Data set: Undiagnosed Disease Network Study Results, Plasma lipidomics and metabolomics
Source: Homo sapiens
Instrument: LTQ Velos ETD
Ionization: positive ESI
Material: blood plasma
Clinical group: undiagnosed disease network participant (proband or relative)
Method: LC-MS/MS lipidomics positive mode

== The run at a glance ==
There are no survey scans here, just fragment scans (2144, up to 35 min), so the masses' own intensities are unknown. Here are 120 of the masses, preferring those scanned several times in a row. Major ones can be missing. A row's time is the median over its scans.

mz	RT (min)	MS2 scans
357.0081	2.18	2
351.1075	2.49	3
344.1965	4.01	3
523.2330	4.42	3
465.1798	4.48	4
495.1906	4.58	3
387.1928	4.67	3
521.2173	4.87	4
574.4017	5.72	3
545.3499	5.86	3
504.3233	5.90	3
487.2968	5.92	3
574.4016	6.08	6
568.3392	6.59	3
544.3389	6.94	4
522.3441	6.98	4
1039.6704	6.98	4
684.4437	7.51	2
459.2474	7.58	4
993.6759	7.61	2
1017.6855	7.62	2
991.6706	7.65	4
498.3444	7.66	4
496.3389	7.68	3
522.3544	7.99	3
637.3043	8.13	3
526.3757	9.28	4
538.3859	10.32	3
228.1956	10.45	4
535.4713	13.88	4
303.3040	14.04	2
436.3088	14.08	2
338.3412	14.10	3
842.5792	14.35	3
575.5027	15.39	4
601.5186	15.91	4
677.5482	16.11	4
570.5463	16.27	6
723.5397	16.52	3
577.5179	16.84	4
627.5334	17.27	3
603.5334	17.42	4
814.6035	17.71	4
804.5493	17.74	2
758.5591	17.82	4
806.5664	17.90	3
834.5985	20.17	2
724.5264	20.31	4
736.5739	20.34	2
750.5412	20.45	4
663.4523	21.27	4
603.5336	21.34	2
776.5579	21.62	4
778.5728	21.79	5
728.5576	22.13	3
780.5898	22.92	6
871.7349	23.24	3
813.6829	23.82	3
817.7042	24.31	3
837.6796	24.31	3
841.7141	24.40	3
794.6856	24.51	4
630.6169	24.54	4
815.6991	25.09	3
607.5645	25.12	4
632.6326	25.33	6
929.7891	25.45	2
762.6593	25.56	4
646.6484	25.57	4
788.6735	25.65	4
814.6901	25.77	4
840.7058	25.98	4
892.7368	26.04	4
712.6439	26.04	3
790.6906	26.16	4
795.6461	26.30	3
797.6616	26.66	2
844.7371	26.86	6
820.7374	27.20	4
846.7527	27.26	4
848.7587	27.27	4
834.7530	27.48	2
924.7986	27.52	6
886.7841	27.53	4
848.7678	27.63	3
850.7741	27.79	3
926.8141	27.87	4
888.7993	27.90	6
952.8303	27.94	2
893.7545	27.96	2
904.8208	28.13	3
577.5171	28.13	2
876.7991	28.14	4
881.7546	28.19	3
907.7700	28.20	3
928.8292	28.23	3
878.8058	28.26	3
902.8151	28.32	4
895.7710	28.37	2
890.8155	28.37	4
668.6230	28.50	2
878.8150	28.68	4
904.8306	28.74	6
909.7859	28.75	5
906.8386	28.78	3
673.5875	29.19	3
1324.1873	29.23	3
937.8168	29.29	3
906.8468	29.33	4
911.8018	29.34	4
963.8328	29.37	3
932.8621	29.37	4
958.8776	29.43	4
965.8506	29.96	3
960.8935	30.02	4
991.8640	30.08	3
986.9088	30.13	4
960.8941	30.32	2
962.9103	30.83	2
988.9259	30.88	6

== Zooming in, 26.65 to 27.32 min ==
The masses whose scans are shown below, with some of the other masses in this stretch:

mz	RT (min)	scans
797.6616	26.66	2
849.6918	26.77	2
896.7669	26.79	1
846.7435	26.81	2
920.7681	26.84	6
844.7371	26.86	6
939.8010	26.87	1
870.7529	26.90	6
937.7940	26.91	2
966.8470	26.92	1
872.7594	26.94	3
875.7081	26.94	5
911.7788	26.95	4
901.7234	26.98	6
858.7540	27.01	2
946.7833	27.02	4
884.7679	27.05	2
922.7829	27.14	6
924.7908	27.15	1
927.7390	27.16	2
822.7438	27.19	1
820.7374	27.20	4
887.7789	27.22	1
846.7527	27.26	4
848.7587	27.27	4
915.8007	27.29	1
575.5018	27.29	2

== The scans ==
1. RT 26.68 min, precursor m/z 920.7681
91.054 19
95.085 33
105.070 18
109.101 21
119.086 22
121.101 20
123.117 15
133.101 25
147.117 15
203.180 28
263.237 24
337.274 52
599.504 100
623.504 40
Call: triacylglycerol; TG 56:8; C59H98O6; [M+NH4]+.
Peaks:
  91.054 = C7H7+
  95.085 = C7H11+
  105.070 = C8H9+
  109.101 = C8H13+
  119.086 = C9H11+
  121.101 = C9H13+
  123.117 = C9H15+
  133.101 = C10H13+
  147.117 = C11H15+
  203.180 = C15H23+
  263.237 = C18H31O+
  337.274 = C21H37O3+
  599.504 = C39H67O4+
  623.504 = C41H67O4+

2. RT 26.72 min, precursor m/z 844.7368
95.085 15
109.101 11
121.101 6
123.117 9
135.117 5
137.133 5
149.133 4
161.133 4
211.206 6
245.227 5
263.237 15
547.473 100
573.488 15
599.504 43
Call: triacylglycerol; TG 50:4; C53H94O6; [M+NH4]+.
Peaks:
  95.085 = C7H11+
  109.101 = C8H13+
  121.101 = C9H13+
  123.117 = C9H15+
  135.117 = C10H15+
  137.133 = C10H17+
  211.206 = C14H27O+
  245.227 = C18H29+
  263.237 = C18H31O+
  547.473 = C35H63O4+
  573.488 = C37H65O4+
  599.504 = C39H67O4+

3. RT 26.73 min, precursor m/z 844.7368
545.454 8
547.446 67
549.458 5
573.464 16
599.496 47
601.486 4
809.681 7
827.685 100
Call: The ion is C53H98NO6+. This scan alone may not settle the call. Much of the strong signal is not assigned to this ion.

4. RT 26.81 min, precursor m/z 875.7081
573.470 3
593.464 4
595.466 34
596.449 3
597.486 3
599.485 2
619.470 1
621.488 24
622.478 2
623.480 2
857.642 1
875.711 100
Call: Ion formula probably C55H96NaO6+. This scan alone may not settle the call.

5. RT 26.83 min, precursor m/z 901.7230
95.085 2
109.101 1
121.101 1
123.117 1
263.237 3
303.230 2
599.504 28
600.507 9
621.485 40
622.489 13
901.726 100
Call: Ion formula probably C57H98NaO6+.
Peaks:
  95.085 = C7H11+
  263.237 = C18H31O+
  303.230 = C18H32NaO2+
  599.504 = C39H67O4+
  901.726 = C57H98NaO6+ precursor

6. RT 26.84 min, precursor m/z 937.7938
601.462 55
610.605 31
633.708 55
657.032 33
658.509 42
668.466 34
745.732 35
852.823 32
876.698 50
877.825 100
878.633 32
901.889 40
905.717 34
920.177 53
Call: Ion formula probably C59H105N2O6+. This ion alone may not settle the call.

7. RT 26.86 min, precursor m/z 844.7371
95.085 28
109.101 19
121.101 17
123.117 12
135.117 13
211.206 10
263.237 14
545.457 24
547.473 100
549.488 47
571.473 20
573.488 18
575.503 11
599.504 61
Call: Lipid: TG 50:4 (C53H94O6, [M+NH4]+).
Peaks:
  95.085 = C7H11+
  109.101 = C8H13+
  121.101 = C9H13+
  123.117 = C9H15+
  135.117 = C10H15+
  211.206 = C14H27O+
  263.237 = C18H31O+
  545.457 = C35H61O4+
  547.473 = C35H63O4+
  549.488 = C35H65O4+
  571.473 = C37H63O4+
  573.488 = C37H65O4+
  575.503 = C37H67O4+
  599.504 = C39H67O4+

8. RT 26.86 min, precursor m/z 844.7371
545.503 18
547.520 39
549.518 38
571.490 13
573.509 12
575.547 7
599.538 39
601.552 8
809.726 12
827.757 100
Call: Ion formula probably C53H98NO6+. Much of the strong signal is not assigned to this ion.

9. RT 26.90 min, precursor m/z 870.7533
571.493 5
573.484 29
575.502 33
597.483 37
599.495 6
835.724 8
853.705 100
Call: The ion is C55H100NO6+. Much of the strong signal is not assigned to this ion.

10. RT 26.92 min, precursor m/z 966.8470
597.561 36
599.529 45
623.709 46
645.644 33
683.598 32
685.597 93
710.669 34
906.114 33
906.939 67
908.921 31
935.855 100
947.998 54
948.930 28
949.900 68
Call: Ion formula probably C62H112NO6+.

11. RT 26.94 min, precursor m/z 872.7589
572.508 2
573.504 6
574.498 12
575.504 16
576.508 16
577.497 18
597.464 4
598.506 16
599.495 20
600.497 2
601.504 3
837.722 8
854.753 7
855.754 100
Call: Ion formula probably C55H100NO6+. The selected precursor is its M+2 isotope peak.

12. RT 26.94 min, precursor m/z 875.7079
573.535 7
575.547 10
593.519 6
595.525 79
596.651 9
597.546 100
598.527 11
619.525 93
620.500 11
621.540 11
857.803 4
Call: C55H96NaO6+; most likely C55H96O6 as [M+Na]+. No structure assigned. This scan alone may not settle the call.
Peaks:
  595.525 = C35H72NaO5+
  597.546 = C37H73O5+
  619.525 = C37H72NaO5+
  621.540 = C37H74NaO5+

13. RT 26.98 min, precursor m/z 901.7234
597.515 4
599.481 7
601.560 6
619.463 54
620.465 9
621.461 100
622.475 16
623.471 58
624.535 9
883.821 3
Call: The ion is C57H98NaO6+. This scan alone may not settle the call.

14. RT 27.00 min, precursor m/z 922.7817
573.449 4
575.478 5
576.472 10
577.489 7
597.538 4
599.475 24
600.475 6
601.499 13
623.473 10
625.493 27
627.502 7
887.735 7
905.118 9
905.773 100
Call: The ion is C59H104NO6+. This scan alone may not settle the call. Much of the strong signal is not assigned to this ion.

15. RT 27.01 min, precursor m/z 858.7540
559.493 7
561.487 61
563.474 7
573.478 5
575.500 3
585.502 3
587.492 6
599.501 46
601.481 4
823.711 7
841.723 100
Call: triacylglycerol; TG 51:4; C54H96O6; [M+NH4]+.
Peaks:
  559.493 = C33H67O6+
  561.487 = C36H65O4+
  599.501 = C39H67O4+

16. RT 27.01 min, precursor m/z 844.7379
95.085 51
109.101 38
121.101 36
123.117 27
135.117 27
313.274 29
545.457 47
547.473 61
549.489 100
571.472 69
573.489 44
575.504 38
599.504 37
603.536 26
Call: Lipid: TG 50:4 (C53H94O6, [M+NH4]+).
Peaks:
  95.085 = C7H11+
  109.101 = C8H13+
  121.101 = C9H13+
  123.117 = C9H15+
  135.117 = C10H15+
  313.274 = C19H37O3+
  545.457 = C35H61O4+
  547.473 = C35H63O4+
  549.489 = C35H65O4+
  571.472 = C37H63O4+
  573.489 = C37H65O4+
  575.504 = C37H67O4+
  599.504 = C39H67O4+
  603.536 = C39H71O4+

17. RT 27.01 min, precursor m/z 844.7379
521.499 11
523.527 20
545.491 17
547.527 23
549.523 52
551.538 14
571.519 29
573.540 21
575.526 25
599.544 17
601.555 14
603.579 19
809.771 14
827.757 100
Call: Ion formula probably C53H98NO6+.

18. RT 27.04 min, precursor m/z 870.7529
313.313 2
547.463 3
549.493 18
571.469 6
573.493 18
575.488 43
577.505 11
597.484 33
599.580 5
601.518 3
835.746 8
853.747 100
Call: Appears at about the same time as scan 12, and the two masses fit one molecule, C55H96O6, as [M+Na]+ there and [M+NH4]+ here. That would make the ion C55H100NO6+.

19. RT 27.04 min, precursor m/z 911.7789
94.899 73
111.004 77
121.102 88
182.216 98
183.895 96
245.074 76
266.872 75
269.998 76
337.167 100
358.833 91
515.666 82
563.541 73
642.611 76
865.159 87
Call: Ion formula probably C57H103N2O6+. This ion alone may not settle the call.

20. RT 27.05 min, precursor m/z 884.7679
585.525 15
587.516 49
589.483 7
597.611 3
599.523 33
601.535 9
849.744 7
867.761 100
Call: The ion is C56H102NO6+. This scan alone may not settle the call.

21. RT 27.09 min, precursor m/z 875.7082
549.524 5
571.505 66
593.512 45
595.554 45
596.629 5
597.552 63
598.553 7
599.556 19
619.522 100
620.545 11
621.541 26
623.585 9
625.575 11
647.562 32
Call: The ion is C55H96NaO6+. This scan alone may not settle the call.

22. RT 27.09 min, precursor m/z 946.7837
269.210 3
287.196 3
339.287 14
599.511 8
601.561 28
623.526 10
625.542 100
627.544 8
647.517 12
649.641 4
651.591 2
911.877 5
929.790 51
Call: Ion formula probably C61H104NO6+. Likely class: Glycerolipids.
Peaks:
  623.526 = C38H71O6+
  625.542 = C38H73O6+

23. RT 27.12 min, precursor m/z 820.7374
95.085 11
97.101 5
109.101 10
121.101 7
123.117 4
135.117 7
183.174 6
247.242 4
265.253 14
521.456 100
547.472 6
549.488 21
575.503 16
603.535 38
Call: Lipid: TG 48:2 (C51H94O6, [M+NH4]+).
Peaks:
  95.085 = C7H11+
  97.101 = C7H13+
  109.101 = C8H13+
  121.101 = C9H13+
  123.117 = C9H15+
  135.117 = C10H15+
  183.174 = C12H23O+
  247.242 = C18H31+
  265.253 = C18H33O+
  521.456 = C33H61O4+
  547.472 = C35H63O4+
  549.488 = C35H65O4+
  575.503 = C37H67O4+
  603.535 = C39H71O4+

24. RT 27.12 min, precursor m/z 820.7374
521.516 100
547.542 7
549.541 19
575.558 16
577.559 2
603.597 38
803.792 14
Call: The ion is C51H98NO6+. Likely class: Glycerolipids. This scan alone may not settle the call.

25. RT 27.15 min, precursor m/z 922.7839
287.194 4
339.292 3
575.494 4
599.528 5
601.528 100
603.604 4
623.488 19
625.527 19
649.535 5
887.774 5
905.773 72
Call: The ion is C59H104NO6+.
Peaks:
  623.488 = C40H65NO4+•

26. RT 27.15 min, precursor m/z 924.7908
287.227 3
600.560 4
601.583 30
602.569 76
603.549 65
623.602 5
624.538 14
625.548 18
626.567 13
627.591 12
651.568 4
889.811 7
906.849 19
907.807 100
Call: The ion is C59H104NO6+. The selected precursor is its M+2 isotope peak.

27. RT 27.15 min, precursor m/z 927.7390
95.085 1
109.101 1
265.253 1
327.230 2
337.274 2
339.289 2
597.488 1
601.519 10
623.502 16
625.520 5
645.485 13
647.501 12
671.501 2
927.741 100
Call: Ion formula probably C59H100NaO6+.
Peaks:
  95.085 = C7H11+
  109.101 = C8H13+
  265.253 = C18H33O+
  327.230 = C20H32NaO2+
  337.274 = C21H37O3+
  339.289 = C21H39O3+
  597.488 = C39H65O4+
  601.519 = C39H69O4+
  625.520 = C41H69O4+
  671.501 = C43H68NaO4+
  927.741 = C59H100NaO6+ precursor

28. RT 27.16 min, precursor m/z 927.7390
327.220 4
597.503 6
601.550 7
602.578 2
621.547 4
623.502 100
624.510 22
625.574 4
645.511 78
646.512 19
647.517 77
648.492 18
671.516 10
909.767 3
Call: Ion formula probably C59H100NaO6+.
Peaks:
  601.550 = C38H74NaO3+
  621.547 = C39H73O5+
  625.574 = C39H77O5+
  645.511 = C40H69O6+

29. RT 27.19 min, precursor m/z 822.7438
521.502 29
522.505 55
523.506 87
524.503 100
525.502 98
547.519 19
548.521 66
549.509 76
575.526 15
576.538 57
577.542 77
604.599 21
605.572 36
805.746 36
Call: The ion is C51H98NO6+. The selected precursor is its M+2 isotope peak.

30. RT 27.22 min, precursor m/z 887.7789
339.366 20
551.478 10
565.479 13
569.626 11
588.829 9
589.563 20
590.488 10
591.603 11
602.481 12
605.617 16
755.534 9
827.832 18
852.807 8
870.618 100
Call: Ion formula probably C55H103N2O6+. This ion alone may not settle the call.

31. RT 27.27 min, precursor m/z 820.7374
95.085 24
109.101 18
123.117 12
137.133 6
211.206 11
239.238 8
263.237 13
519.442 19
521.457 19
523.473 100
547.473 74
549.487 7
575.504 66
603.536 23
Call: Lipid: TG 48:2 (C51H94O6, [M+NH4]+).
Peaks:
  95.085 = C7H11+
  109.101 = C8H13+
  123.117 = C9H15+
  137.133 = C10H17+
  211.206 = C14H27O+
  239.238 = C16H31O+
  263.237 = C18H31O+
  519.442 = C33H59O4+
  521.457 = C33H61O4+
  523.473 = C33H63O4+
  547.473 = C35H63O4+
  549.487 = C35H65O4+
  575.504 = C37H67O4+
  603.536 = C39H71O4+

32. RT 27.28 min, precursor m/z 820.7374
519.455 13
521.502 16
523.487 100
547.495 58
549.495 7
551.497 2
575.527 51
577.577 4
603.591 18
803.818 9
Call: Ion formula probably C51H98NO6+.

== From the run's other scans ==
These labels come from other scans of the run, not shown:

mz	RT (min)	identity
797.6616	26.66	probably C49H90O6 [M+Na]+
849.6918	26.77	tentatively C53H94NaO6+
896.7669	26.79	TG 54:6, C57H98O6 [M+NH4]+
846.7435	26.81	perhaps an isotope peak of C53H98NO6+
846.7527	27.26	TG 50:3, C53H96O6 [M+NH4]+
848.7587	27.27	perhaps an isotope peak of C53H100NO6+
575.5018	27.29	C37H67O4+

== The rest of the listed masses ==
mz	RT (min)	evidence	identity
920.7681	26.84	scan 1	TG 56:8, C59H98O6 [M+NH4]+
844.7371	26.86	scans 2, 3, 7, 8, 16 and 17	TG 50:4, C53H94O6 [M+NH4]+
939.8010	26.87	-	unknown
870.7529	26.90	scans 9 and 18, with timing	probably [M+NH4]+ of the molecule that gives 875.7081 (C55H96O6)
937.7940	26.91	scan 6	tentatively C59H105N2O6+
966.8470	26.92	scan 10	tentatively C62H112NO6+
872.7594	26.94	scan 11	perhaps an isotope peak of C55H100NO6+
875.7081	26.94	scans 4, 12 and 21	probably C55H96O6 [M+Na]+
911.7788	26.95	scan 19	tentatively C57H103N2O6+
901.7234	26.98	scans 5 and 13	tentatively C57H98NaO6+
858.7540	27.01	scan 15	TG 51:4, C54H96O6 [M+NH4]+
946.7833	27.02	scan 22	tentatively C61H104NO6+
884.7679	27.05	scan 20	probably C56H102NO6+
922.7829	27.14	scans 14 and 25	probably C59H104NO6+ (the spectrum may be mixed)
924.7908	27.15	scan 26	perhaps an isotope peak of C59H104NO6+
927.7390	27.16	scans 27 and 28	tentatively C59H100NaO6+
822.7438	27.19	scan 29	perhaps an isotope peak of C51H98NO6+
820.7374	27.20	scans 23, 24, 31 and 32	TG 48:2, C51H94O6 [M+NH4]+
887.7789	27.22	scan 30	tentatively C55H103N2O6+
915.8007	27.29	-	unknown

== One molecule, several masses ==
- At 26.94 min, 2 masses probably come from one molecule, C55H96O6: 875.7081 [M+Na]+ and 870.7529 [M+NH4]+.